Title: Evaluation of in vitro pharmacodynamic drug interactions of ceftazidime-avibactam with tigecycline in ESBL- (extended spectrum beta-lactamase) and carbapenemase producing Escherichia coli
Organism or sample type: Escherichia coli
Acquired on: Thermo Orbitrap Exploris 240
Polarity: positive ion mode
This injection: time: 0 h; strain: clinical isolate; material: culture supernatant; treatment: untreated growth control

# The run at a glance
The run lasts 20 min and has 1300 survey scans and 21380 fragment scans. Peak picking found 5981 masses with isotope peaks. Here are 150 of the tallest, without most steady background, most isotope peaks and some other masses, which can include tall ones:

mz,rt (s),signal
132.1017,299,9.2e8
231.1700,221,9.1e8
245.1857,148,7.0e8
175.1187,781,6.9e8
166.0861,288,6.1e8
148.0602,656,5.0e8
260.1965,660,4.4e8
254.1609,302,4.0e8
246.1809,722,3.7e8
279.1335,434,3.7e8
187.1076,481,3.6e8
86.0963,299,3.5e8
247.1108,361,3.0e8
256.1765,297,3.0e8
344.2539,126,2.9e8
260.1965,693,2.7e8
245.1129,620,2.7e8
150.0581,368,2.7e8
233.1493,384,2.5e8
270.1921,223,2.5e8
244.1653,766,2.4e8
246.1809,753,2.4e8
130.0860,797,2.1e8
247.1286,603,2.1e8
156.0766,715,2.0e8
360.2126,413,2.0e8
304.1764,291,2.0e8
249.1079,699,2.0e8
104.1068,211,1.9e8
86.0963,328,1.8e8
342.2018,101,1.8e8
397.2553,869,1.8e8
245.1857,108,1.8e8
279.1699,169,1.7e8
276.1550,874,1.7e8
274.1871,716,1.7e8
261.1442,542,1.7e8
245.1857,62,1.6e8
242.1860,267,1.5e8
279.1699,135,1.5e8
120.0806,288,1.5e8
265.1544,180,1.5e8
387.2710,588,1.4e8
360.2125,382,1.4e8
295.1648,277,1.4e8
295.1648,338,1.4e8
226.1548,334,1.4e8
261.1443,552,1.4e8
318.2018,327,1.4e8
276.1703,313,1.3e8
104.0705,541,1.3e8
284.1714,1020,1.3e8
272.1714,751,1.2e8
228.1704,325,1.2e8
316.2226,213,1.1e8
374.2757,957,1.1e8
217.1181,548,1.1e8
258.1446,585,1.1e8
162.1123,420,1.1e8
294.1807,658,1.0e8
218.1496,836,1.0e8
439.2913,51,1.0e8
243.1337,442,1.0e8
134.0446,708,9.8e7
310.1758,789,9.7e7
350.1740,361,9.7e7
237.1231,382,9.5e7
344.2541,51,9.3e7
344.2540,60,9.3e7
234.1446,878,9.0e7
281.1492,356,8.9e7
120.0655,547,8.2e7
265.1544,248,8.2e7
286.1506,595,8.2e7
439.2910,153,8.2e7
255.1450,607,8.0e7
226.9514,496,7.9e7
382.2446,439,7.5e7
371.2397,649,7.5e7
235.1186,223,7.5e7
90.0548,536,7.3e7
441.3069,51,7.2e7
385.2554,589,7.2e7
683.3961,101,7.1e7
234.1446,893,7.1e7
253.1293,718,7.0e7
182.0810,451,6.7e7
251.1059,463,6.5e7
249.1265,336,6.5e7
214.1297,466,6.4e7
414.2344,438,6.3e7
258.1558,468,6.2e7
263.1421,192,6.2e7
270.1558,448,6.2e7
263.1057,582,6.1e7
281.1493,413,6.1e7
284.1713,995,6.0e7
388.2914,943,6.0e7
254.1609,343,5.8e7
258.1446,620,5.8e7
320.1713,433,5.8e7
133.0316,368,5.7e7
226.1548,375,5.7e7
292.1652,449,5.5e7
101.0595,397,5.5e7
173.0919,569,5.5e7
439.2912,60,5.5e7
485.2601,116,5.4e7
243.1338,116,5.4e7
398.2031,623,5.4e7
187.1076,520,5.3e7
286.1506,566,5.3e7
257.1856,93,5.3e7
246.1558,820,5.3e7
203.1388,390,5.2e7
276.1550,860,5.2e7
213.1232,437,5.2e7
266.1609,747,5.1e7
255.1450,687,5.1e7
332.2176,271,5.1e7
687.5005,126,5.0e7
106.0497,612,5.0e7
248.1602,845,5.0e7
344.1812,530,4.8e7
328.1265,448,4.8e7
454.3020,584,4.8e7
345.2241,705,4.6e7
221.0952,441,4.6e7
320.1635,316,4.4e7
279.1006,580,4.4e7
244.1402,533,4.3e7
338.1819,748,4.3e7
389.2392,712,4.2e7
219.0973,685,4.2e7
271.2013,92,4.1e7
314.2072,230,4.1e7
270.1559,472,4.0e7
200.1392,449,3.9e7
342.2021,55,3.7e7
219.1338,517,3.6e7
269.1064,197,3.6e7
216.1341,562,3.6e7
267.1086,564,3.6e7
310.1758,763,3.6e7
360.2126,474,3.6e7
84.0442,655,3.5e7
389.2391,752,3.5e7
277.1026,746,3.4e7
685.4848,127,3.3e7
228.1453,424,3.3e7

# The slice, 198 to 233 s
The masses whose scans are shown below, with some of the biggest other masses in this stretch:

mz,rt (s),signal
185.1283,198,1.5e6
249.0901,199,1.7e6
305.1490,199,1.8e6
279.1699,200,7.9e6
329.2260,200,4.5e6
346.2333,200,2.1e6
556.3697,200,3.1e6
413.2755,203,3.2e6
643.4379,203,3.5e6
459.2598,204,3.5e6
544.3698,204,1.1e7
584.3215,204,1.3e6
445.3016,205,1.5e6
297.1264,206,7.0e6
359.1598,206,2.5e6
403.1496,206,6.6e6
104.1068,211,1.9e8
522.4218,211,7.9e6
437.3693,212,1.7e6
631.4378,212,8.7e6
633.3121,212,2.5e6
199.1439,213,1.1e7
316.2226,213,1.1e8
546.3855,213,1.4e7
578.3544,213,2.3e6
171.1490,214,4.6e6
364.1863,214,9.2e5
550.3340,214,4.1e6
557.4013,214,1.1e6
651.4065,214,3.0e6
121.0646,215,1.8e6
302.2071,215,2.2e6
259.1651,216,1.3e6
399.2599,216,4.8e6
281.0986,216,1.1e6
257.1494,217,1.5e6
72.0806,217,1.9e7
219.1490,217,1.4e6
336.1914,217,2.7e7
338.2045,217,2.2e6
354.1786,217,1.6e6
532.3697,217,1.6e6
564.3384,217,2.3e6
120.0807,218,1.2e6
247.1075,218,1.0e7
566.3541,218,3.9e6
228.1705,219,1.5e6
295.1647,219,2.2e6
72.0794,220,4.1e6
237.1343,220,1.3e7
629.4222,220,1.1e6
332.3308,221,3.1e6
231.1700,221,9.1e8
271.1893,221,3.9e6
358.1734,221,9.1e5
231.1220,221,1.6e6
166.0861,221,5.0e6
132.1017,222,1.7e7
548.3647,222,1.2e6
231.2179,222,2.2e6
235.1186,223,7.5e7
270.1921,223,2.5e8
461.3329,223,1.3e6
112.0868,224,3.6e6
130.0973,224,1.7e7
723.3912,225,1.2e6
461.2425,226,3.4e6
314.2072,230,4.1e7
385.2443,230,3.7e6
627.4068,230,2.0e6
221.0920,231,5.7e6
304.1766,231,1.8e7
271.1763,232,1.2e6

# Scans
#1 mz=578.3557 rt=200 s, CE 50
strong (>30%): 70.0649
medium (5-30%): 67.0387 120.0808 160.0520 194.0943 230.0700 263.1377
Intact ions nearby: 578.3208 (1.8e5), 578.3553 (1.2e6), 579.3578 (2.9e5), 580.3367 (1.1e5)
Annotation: Small ions: 120.0808 C8H10N+, 70.0649 C4H8N+. Commonly read as 120.0808 (phenylalanine immonium), 70.0649 (proline immonium), though other structures fit. Formula: undetermined. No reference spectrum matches.

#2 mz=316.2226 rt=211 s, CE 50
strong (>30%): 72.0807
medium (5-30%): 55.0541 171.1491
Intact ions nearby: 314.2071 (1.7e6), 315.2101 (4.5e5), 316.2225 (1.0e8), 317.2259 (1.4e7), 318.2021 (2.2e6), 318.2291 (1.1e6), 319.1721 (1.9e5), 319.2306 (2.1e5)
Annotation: [M+H]+ of C15H29N3O4; probably CC(C)C(N)C(=O)NC(C(=O)NC(C(=O)O)C(C)C)C(C)C or a near isomer. (p = 0.77). Likely class: Polypeptides.
Fragment ions:
171.1491 C9H19N2O+
72.0807 C4H10N+
55.0541 C4H7+

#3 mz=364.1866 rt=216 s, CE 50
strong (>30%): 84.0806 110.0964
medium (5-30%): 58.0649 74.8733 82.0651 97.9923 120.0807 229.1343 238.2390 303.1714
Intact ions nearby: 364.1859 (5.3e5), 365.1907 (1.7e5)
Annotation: Likely formula C18H25N3O5 ([M+H]+, ion C18H26N3O5+). (p = 0.95). Likely class: Carboxylic acids and derivatives.
Fragment ions:
229.1343 C14H17N2O+
120.0807 C8H10N+
110.0964 C7H12N+
84.0806 C5H10N+
82.0651 C5H8N+
58.0649 C3H8N+
Chance of each structure for C18H25N3O5 [M+H]+:
Libenzapril, NCCCCC(NC1CCc2ccccc2N(CC(=O)O)C1=O)C(=O)O: 19%
other: 81%

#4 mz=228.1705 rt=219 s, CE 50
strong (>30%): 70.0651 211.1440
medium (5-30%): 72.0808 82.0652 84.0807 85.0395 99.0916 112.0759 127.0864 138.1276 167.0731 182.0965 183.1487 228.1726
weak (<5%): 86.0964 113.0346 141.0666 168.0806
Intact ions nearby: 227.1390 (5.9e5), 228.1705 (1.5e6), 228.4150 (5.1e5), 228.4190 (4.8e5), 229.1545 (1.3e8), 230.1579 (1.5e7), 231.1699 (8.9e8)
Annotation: Ion formula C11H22N3O2+; adduct and structure open. (p = 0.99).
Fragment ions:
228.1726 C11H22N3O2+ (precursor)
211.1440 C11H19N2O2+
183.1487 C10H19N2O+
138.1276 C9H16N+
127.0864 C6H11N2O+
112.0759 C6H10NO+
99.0916 C5H11N2+
85.0395 C3H5N2O+
84.0807 C5H10N+
82.0652 C5H8N+
72.0808 C4H10N+
70.0651 C4H8N+
Chance of each structure for C11H21N3O2 [M+H]+:
CC(C)CC1NC(=O)C(CCCN)NC1=O (in silico): 7%
3-(4-aminobutyl)-6-propan-2-ylpiperazine-2,5-dione, CC(C)C1NC(=O)C(CCCCN)NC1=O (in silico): 4%
other: 89%

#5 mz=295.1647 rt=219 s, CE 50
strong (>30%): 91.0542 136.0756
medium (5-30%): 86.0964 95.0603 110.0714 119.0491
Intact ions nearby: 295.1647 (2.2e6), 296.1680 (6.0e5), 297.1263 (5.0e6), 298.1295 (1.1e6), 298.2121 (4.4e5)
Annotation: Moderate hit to H-Tyr-Ile-OH, CCC(C)C(NC(=O)C(N)Cc1ccc(O)cc1)C(=O)O; C15H22N2O4 as [M+H]+. The formula is firmer than the structure. Ambiguous: H-Tyr-Leu-OH (CC(C)CC(NC(=O)C(N)Cc1ccc(O)cc1)C(=O)O) fits too. Belongs to Organic acids and derivatives > Carboxylic acids and derivatives.
Fragment ions:
136.0756 C8H10NO+
119.0491 C8H7O+
91.0542 C7H7+
86.0964 C5H12N+

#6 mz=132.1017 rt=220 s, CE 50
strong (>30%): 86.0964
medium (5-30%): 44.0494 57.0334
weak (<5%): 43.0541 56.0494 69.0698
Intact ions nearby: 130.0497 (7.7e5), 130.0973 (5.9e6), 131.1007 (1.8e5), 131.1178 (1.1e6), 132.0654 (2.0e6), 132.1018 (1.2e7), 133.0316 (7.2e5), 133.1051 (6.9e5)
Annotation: Formula C6H13NO2, ion [M+H]+. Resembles Leucine (CC(C)CC(N)C(=O)O) but not peak for peak; possibly an isomer. Ambiguous: Norleucine (CCCCC(N)C(=O)O) fits too. Compound class: Carboxylic acids and derivatives.
Fragment ions:
86.0964 C5H12N+
69.0698 C5H9+
44.0494 C2H6N+
43.0541 C3H7+

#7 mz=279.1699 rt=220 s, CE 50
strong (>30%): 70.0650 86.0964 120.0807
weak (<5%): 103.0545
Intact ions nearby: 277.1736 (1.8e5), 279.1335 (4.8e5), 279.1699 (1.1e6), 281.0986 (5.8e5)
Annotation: Likely formula C15H22N2O3 ([M+H]+, ion C15H23N2O3+). (p = 0.99). Likely class: Carboxylic acids and derivatives.
Fragment ions:
120.0807 C8H10N+
86.0964 C5H12N+
70.0650 C4H8N+
Chance of each structure for C15H22N2O3 [M+H]+:
H-Leu-Phe-OH, CC(C)CC(N)C(=O)NC(Cc1ccccc1)C(=O)O: 6%
H-Ile-Phe, CCC(C)C(N)C(=O)NC(Cc1ccccc1)C(=O)O: 5%
Phenylalanylisoleucine, CCC(C)C(NC(=O)C(N)Cc1ccccc1)C(=O)O: 5%
H-Phe-Leu-OH, CC(C)CC(NC(=O)C(N)Cc1ccccc1)C(=O)O: 4%
other: 80%

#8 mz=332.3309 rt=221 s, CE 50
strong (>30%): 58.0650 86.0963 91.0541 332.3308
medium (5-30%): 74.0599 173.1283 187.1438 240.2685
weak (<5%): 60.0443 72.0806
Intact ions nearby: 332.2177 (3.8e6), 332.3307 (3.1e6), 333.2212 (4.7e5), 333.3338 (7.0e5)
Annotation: Benzyl-dimethyl-tetradecylammonium, CCCCCCCCCCCCCC[N+](C)(C)Cc1ccccc1 or a close isomer (C23H42N, [M]+). (p = 0.91). Likely class: Benzene and substituted derivatives.
Fragment ions:
332.3308 C23H42N+ (precursor)
240.2685 C16H34N+
91.0541 C7H7+
86.0963 C5H12N+
72.0806 C4H10N+
58.0650 C3H8N+

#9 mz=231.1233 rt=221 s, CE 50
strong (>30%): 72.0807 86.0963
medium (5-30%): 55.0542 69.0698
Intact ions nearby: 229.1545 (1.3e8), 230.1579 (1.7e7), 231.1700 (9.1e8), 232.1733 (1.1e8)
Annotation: Small ions: 86.0963 C5H12N+, 72.0807 C4H10N+, 69.0698 C5H9+, 55.0542 C4H7+. Commonly read as 86.0963 (leucine or isoleucine immonium), though other structures fit. Ranked ion formulas (unconfirmed): C12H15N4O+, score 0.16. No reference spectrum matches. The spectrum may be mixed.

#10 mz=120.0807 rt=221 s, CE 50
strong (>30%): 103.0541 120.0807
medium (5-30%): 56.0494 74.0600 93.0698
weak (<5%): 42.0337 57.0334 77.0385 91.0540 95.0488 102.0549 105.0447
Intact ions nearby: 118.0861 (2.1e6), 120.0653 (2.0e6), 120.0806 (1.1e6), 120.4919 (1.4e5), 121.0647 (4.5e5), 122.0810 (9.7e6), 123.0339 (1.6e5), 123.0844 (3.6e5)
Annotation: Ion formula C8H10N+; adduct and structure open. May be an in-source fragment. (p = 1.00).
Fragment ions:
120.0807 C8H10N+ (precursor)
103.0541 C8H7+
93.0698 C7H9+
91.0540 C7H7+
77.0385 C6H5+
56.0494 C3H6N+
42.0337 C2H4N+

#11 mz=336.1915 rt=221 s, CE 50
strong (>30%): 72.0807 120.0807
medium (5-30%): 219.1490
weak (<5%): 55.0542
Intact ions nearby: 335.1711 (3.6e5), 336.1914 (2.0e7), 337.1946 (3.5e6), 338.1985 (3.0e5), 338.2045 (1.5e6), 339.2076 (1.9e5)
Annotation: Ion formula C17H26N3O4+; adduct and structure open. (p = 1.00).
Fragment ions:
219.1490 C13H19N2O+
120.0807 C8H10N+
72.0807 C4H10N+

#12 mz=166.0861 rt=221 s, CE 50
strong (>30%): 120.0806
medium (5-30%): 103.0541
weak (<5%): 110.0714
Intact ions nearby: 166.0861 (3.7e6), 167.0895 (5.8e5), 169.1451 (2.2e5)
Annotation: Phenylalanine, C9H11NO2, [M+H]+, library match (level 2). SMILES NC(Cc1ccccc1)C(=O)O. Compound class: Organic acids and derivatives > Carboxylic acids and derivatives.
Fragment ions:
120.0806 C8H10N+
103.0541 C8H7+

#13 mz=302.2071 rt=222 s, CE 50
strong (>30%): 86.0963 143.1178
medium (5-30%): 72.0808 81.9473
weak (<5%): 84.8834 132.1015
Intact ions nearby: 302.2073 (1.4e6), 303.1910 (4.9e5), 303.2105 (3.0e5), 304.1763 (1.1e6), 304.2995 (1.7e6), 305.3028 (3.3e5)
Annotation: Likely formula C14H27N3O4 ([M+H]+, ion C14H28N3O4+). (p = 0.95).
Fragment ions:
143.1178 C7H15N2O+
132.1015 C6H14NO2+
86.0963 C5H12N+
72.0808 C4H10N+
Chance of each structure for C14H27N3O4 [M+H]+:
Gly-Ile-Ile, CCC(C)C(NC(=O)C(NC(=O)CN)C(C)CC)C(=O)O: 17%
Gly-Leu-Ile, CCC(C)C(NC(=O)C(CC(C)C)NC(=O)CN)C(=O)O: 5%
Gly-Ile-Leu, CCC(C)C(NC(=O)CN)C(=O)NC(CC(C)C)C(=O)O: 4%
other: 74%

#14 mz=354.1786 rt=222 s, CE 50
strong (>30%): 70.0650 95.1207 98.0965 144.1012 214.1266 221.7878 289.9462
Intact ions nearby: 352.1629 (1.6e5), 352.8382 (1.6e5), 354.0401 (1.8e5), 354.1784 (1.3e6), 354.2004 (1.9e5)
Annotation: Appears at about the same time as scan 2, and together they fit one molecule, C15H29N3O4, as [M+H]+ there and [M+K]+ here. The ion is then C15H29KN3O4+.

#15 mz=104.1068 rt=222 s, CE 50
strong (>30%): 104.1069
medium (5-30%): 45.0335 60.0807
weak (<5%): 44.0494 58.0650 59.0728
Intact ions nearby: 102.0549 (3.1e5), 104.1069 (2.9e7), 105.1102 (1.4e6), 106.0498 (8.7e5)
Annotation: Level 2: Choline | C5H14NO | [M]+ | C[N+](C)(C)CCO. (Organic nitrogen compounds > Organonitrogen compounds).
Fragment ions:
104.1069 C5H14NO+ (precursor)
60.0807 C3H10N+ protonated trimethylamine
58.0650 C3H8N+ dimethyliminium
45.0335 C2H5O+
44.0494 C2H6N+

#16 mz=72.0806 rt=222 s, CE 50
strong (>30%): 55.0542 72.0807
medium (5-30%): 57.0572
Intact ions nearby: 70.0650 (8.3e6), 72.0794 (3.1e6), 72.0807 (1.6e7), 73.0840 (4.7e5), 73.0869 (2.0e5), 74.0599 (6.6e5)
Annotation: Ion formula C4H10N+; adduct and structure open. (p = 1.00).
Fragment ions:
72.0807 C4H10N+ (precursor)
55.0542 C4H7+

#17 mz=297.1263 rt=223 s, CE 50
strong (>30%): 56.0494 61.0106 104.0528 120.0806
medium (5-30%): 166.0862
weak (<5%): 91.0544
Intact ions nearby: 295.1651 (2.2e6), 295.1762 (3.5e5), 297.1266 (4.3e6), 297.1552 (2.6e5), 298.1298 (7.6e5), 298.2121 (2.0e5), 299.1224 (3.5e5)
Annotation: Formula C14H20N2O3S, ion [M+H]+. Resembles H-Met-Phe-OH (CSCCC(N)C(=O)NC(Cc1ccccc1)C(=O)O) but not peak for peak; possibly an isomer. (Organic acids and derivatives / Carboxylic acids and derivatives).
Fragment ions:
166.0862 C9H12NO2+
120.0806 C8H10N+
104.0528 C4H10NS+
91.0544 C7H7+
61.0106 C2H5S+
56.0494 C3H6N+

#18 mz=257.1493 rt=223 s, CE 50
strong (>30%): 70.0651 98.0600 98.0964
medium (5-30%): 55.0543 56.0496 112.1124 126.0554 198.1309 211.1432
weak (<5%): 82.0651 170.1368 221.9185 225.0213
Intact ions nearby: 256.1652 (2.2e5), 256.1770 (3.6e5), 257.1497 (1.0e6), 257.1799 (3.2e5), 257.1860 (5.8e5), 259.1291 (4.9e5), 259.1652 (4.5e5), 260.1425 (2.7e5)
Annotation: Ion formula C12H21N2O4+; adduct and structure open. (p = 0.90). Likely class: Carboxylic acids and derivatives.
Fragment ions:
211.1432 C11H19N2O2+
126.0554 C6H8NO2+
112.1124 C7H14N+
98.0964 C6H12N+
98.0600 C5H8NO+
82.0651 C5H8N+
70.0651 C4H8N+
56.0496 C3H6N+
55.0543 C4H7+
Chance of each structure for C12H20N2O4 [M+H]+:
CCC(C)C(NC(=O)C1CCCN1C=O)C(=O)O (in silico): 6%
CC(C)CC(NC(=O)C1CCCN1C=O)C(=O)O (in silico): 4%
other: 90%

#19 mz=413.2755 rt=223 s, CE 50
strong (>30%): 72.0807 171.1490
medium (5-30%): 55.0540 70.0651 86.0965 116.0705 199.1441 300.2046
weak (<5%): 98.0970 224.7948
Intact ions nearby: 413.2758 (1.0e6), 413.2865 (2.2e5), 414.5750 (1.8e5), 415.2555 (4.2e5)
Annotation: Likely formula C20H36N4O5 ([M+H]+, ion C20H37N4O5+). (p = 1.00).
Fragment ions:
199.1441 C10H19N2O2+
171.1490 C9H19N2O+
116.0705 C5H10NO2+
98.0970 C6H12N+
86.0965 C5H12N+
72.0807 C4H10N+
70.0651 C4H8N+
55.0540 C4H7+
Chance of each structure for C20H36N4O5 [M+H]+:
CC(C)C(N)C(=O)NC(C(=O)NC(C(=O)N1CCCC1C(=O)O)C(C)C)C(C)C (in silico): 21%
other: 79%

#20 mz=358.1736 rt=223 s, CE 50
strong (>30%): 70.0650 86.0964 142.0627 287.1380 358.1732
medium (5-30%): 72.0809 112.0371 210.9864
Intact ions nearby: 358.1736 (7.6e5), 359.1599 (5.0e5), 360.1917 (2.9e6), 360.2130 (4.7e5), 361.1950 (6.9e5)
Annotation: [M+Na]+ of C17H25N3O4; a weak lead is Ala-Val-Phe, CC(N)C(=O)NC(C(=O)NC(Cc1ccccc1)C(=O)O)C(C)C or something close to it. This ion alone may not settle the call. (p = 0.51).
Fragment ions:
358.1732 C17H25N3NaO4+ (precursor)
287.1380 C16H19N2O3+
142.0627 C8H9NNa+
112.0371 C3H7NNaO2+
86.0964 C5H12N+
72.0809 C4H10N+
70.0650 C4H8N+

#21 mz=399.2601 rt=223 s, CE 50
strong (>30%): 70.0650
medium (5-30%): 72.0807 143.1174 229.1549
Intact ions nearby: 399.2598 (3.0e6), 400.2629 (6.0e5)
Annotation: Likely formula C19H34N4O5 ([M+H]+, ion C19H35N4O5+). (p = 1.00).
Fragment ions:
229.1549 C11H21N2O3+
143.1174 C7H15N2O+
72.0807 C4H10N+
70.0650 C4H8N+
Chance of each structure for C19H34N4O5 [M+H]+:
CCC(C)C(NC(=O)C1CCCN1C(=O)C(NC(=O)C(C)N)C(C)C)C(=O)O: 10%
CCC(C)C(NC(=O)C1CCCN1C(=O)C(C)NC(=O)C(N)C(C)C)C(=O)O (in silico): 3%
other: 87%

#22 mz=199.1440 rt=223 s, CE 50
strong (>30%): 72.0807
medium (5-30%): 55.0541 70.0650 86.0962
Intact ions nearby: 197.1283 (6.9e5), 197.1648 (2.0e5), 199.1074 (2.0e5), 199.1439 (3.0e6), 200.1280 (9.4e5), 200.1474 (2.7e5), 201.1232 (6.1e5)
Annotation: Ion formula C10H19N2O2+; adduct and structure open. (p = 1.00).
Fragment ions:
86.0962 C5H12N+
72.0807 C4H10N+
70.0650 C4H8N+
55.0541 C4H7+

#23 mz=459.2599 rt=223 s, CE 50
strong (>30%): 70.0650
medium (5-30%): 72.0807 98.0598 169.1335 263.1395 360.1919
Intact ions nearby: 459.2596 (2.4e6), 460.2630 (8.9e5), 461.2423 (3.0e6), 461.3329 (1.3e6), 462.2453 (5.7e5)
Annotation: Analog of Val-pro-pro (CC(C)C(N)C(=O)N1CCCC1C(=O)N1CCCC1C(=O)O); mass difference +147.0684, +C9H9NO. Formula C24H34N4O5, [M+H]+.
Fragment ions:
360.1919 C19H26N3O4+
263.1395 C14H19N2O3+
169.1335 C9H17N2O+
98.0598 C5H8NO+
72.0807 C4H10N+
70.0650 C4H8N+

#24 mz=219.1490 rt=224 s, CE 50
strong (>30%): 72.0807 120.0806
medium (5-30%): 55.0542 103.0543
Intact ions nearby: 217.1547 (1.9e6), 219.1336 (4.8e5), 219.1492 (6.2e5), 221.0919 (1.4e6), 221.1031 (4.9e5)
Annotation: Elutes with scan 11, whose fragments include this mass, so it may be a piece formed before the scan. Going by this scan only: Ion formula C13H19N2O+; adduct and structure open. (p = 1.00).
Fragment ions:
120.0806 C8H10N+
103.0543 C8H7+
72.0807 C4H10N+
55.0542 C4H7+

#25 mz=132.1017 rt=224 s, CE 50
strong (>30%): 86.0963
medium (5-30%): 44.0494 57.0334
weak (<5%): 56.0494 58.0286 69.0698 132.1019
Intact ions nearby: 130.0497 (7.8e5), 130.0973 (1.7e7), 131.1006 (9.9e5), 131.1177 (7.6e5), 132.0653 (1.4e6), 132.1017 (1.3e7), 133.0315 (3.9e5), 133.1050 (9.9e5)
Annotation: [M+H]+ of C6H13NO2. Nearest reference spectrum Leucine, CC(C)CC(N)C(=O)O; the fit is partial, so an isomer is as likely. The spectrum does not separate it from Norleucine (CCCCC(N)C(=O)O). Belongs to Carboxylic acids and derivatives.
Fragment ions:
132.1019 C6H14NO2+ (precursor)
86.0963 C5H12N+
69.0698 C5H9+
44.0494 C2H6N+

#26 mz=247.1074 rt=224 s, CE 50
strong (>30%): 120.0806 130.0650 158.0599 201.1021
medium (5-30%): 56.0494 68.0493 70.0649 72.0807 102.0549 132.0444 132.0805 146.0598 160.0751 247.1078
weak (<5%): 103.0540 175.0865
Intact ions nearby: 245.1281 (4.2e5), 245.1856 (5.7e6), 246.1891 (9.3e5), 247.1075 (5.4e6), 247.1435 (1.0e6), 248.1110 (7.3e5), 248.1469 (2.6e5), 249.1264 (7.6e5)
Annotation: Likely formula C13H14N2O3 ([M+H]+, ion C13H15N2O3+). (p = 0.73).
Fragment ions:
247.1078 C13H15N2O3+ (precursor)
201.1021 C12H13N2O+
175.0865 C10H11N2O+
160.0751 C10H10NO+
158.0599 C10H8NO+
146.0598 C9H8NO+
132.0805 C9H10N+
132.0444 C8H6NO+
130.0650 C9H8N+
120.0806 C8H10N+
102.0549 C4H8NO2+
72.0807 C4H10N+
70.0649 C4H8N+
68.0493 C4H6N+
56.0494 C3H6N+
Chance of each structure for C13H14N2O3 [M+H]+:
CC1NC(C(=O)O)CC12C(=O)Nc1ccccc12 (in silico): 15%
other: 85%

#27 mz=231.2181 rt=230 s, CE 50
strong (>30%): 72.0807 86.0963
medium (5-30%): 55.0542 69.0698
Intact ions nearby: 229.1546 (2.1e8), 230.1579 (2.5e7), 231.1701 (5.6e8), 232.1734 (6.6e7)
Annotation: Small ions: 86.0963 C5H12N+, 72.0807 C4H10N+. Commonly read as 86.0963 (leucine or isoleucine immonium), though other structures fit. Ranked ion formulas (unconfirmed): C11H27N4O+, score 0.26. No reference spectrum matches. The spectrum may be mixed.

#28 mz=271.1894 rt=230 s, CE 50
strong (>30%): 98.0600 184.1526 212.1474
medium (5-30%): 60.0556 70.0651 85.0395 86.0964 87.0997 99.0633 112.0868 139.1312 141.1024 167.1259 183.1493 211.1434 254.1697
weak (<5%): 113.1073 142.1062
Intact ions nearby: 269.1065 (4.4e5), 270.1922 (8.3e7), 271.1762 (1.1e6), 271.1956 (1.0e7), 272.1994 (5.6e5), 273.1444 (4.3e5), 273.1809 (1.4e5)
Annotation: Small ions: 112.0868 C5H10N3+, 86.0964 C5H12N+, 70.0651 C4H8N+. Commonly read as 70.0651 (proline immonium), though other structures fit. Formula: undetermined. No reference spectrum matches. The spectrum may be mixed.

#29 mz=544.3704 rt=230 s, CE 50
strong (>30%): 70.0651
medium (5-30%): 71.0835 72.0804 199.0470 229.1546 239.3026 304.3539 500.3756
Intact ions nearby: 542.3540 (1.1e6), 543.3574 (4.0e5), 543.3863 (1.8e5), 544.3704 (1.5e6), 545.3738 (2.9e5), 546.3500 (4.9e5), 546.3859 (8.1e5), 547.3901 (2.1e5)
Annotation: Small ions: 72.0804 C4H10N+, 70.0651 C4H8N+. Commonly read as 70.0651 (proline immonium), though other structures fit. Formula: undetermined. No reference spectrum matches.

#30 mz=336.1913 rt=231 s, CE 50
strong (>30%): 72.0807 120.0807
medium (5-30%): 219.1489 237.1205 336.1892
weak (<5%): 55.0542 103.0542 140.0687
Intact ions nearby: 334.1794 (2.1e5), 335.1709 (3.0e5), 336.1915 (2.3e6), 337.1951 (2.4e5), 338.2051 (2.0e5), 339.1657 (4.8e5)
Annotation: Elutes with scan 20, and the two masses fit one molecule, C17H25N3O4, as [M+Na]+ there and [M+H]+ here. The ion is then C17H26N3O4+.
Fragment ions:
336.1892 C17H26N3O4+ (precursor)
219.1489 C13H19N2O+
120.0807 C8H10N+
72.0807 C4H10N+
55.0542 C4H7+

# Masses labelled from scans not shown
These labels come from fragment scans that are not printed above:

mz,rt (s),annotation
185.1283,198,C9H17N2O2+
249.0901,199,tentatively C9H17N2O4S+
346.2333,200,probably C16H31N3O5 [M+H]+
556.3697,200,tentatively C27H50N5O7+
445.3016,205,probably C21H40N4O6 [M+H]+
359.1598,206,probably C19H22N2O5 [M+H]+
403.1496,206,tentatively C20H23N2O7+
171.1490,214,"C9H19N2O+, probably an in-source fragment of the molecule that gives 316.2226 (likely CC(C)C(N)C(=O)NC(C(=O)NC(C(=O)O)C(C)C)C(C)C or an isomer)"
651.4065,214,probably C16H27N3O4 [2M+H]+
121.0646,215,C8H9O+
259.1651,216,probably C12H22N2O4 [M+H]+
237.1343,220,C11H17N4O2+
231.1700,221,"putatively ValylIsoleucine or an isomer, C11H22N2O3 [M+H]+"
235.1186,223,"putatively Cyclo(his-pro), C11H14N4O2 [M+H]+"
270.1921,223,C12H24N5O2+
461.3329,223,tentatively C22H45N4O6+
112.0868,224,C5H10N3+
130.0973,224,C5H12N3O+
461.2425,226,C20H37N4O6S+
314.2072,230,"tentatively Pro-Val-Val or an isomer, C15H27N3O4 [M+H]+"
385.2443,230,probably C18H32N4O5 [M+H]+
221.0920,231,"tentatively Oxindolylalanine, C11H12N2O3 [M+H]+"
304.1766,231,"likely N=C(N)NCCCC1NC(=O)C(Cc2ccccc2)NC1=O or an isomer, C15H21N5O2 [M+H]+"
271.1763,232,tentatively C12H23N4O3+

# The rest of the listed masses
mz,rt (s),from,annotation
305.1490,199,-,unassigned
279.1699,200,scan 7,probably C15H22N2O3 [M+H]+
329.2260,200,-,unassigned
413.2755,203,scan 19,probably C20H36N4O5 [M+H]+
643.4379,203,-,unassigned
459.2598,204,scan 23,probably C24H34N4O5 [M+H]+
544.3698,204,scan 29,unassigned
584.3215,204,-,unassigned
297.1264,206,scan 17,"tentatively H-Met-Phe-OH or an isomer, C14H20N2O3S [M+H]+"
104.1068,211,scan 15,"putatively Choline, C5H14NO [M]+"
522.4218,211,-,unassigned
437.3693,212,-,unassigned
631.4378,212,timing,probably [2M+H]+ of the molecule that gives 316.2226 (likely CC(C)C(N)C(=O)NC(C(=O)NC(C(=O)O)C(C)C)C(C)C or an isomer)
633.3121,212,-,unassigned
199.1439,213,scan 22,C10H19N2O2+
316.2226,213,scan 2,"likely CC(C)C(N)C(=O)NC(C(=O)NC(C(=O)O)C(C)C)C(C)C or an isomer, C15H29N3O4 [M+H]+"
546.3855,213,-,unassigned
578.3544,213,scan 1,unassigned
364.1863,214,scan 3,probably C18H25N3O5 [M+H]+
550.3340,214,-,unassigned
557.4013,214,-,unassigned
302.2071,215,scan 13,probably C14H27N3O4 [M+H]+
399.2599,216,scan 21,probably C19H34N4O5 [M+H]+
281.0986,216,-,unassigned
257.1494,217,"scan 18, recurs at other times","C12H21N2O4+ (perhaps background, or a peak's tail)"
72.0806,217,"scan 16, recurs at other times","C4H10N+ (perhaps background, or a peak's tail)"
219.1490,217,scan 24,C13H19N2O+
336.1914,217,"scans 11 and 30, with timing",probably [M+H]+ of the molecule that gives 358.1734 (tentatively Ala-Val-Phe or an isomer)
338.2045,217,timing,probably [M+Na]+ of the molecule that gives 316.2226 (likely CC(C)C(N)C(=O)NC(C(=O)NC(C(=O)O)C(C)C)C(C)C or an isomer)
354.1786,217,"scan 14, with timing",probably [M+K]+ of the molecule that gives 316.2226 (likely CC(C)C(N)C(=O)NC(C(=O)NC(C(=O)O)C(C)C)C(C)C or an isomer)
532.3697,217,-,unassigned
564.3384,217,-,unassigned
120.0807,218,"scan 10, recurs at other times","C8H10N+ (perhaps background, or a peak's tail)"
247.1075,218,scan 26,probably C13H14N2O3 [M+H]+
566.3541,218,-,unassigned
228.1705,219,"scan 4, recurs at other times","C11H22N3O2+ (perhaps background, or a peak's tail)"
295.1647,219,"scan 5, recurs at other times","tentatively H-Tyr-Ile-OH or an isomer, C15H22N2O4 [M+H]+ (perhaps background, or a peak's tail)"
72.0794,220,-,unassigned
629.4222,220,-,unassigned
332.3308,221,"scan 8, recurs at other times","Benzyl-dimethyl-tetradecylammonium or an isomer, C23H42N [M]+, usually a lab contaminant (perhaps background, or a peak's tail)"
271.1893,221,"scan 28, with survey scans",probably an isotope peak of 270.1921
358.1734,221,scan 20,"tentatively Ala-Val-Phe or an isomer, C17H25N3O4 [M+Na]+"
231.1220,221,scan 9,unassigned
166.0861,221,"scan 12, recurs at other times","putatively Phenylalanine, C9H11NO2 [M+H]+ (perhaps background, or a peak's tail)"
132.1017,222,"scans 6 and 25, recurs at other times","tentatively Leucine or an isomer, C6H13NO2 [M+H]+ (perhaps background, or a peak's tail)"
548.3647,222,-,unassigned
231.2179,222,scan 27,unassigned
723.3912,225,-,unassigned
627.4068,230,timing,probably [2M+H]+ of the molecule that gives 314.2072 (tentatively Pro-Val-Val or an isomer)

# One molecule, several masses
- At 213 s, 5 masses probably come from one molecule, likely CC(C)C(N)C(=O)NC(C(=O)NC(C(=O)O)C(C)C)C(C)C or an isomer (C15H29N3O4): 316.2226 [M+H]+, 338.2045 [M+Na]+, 354.1786 [M+K]+, 631.4378 [2M+H]+ and 171.1490 fragment.
- At 221 s, 2 masses probably come from one molecule, tentatively Ala-Val-Phe or an isomer (C17H25N3O4): 358.1734 [M+Na]+ and 336.1914 [M+H]+.
- At 230 s, 2 masses probably come from one molecule, tentatively Pro-Val-Val or an isomer (C15H27N3O4): 314.2072 [M+H]+ and 627.4068 [2M+H]+.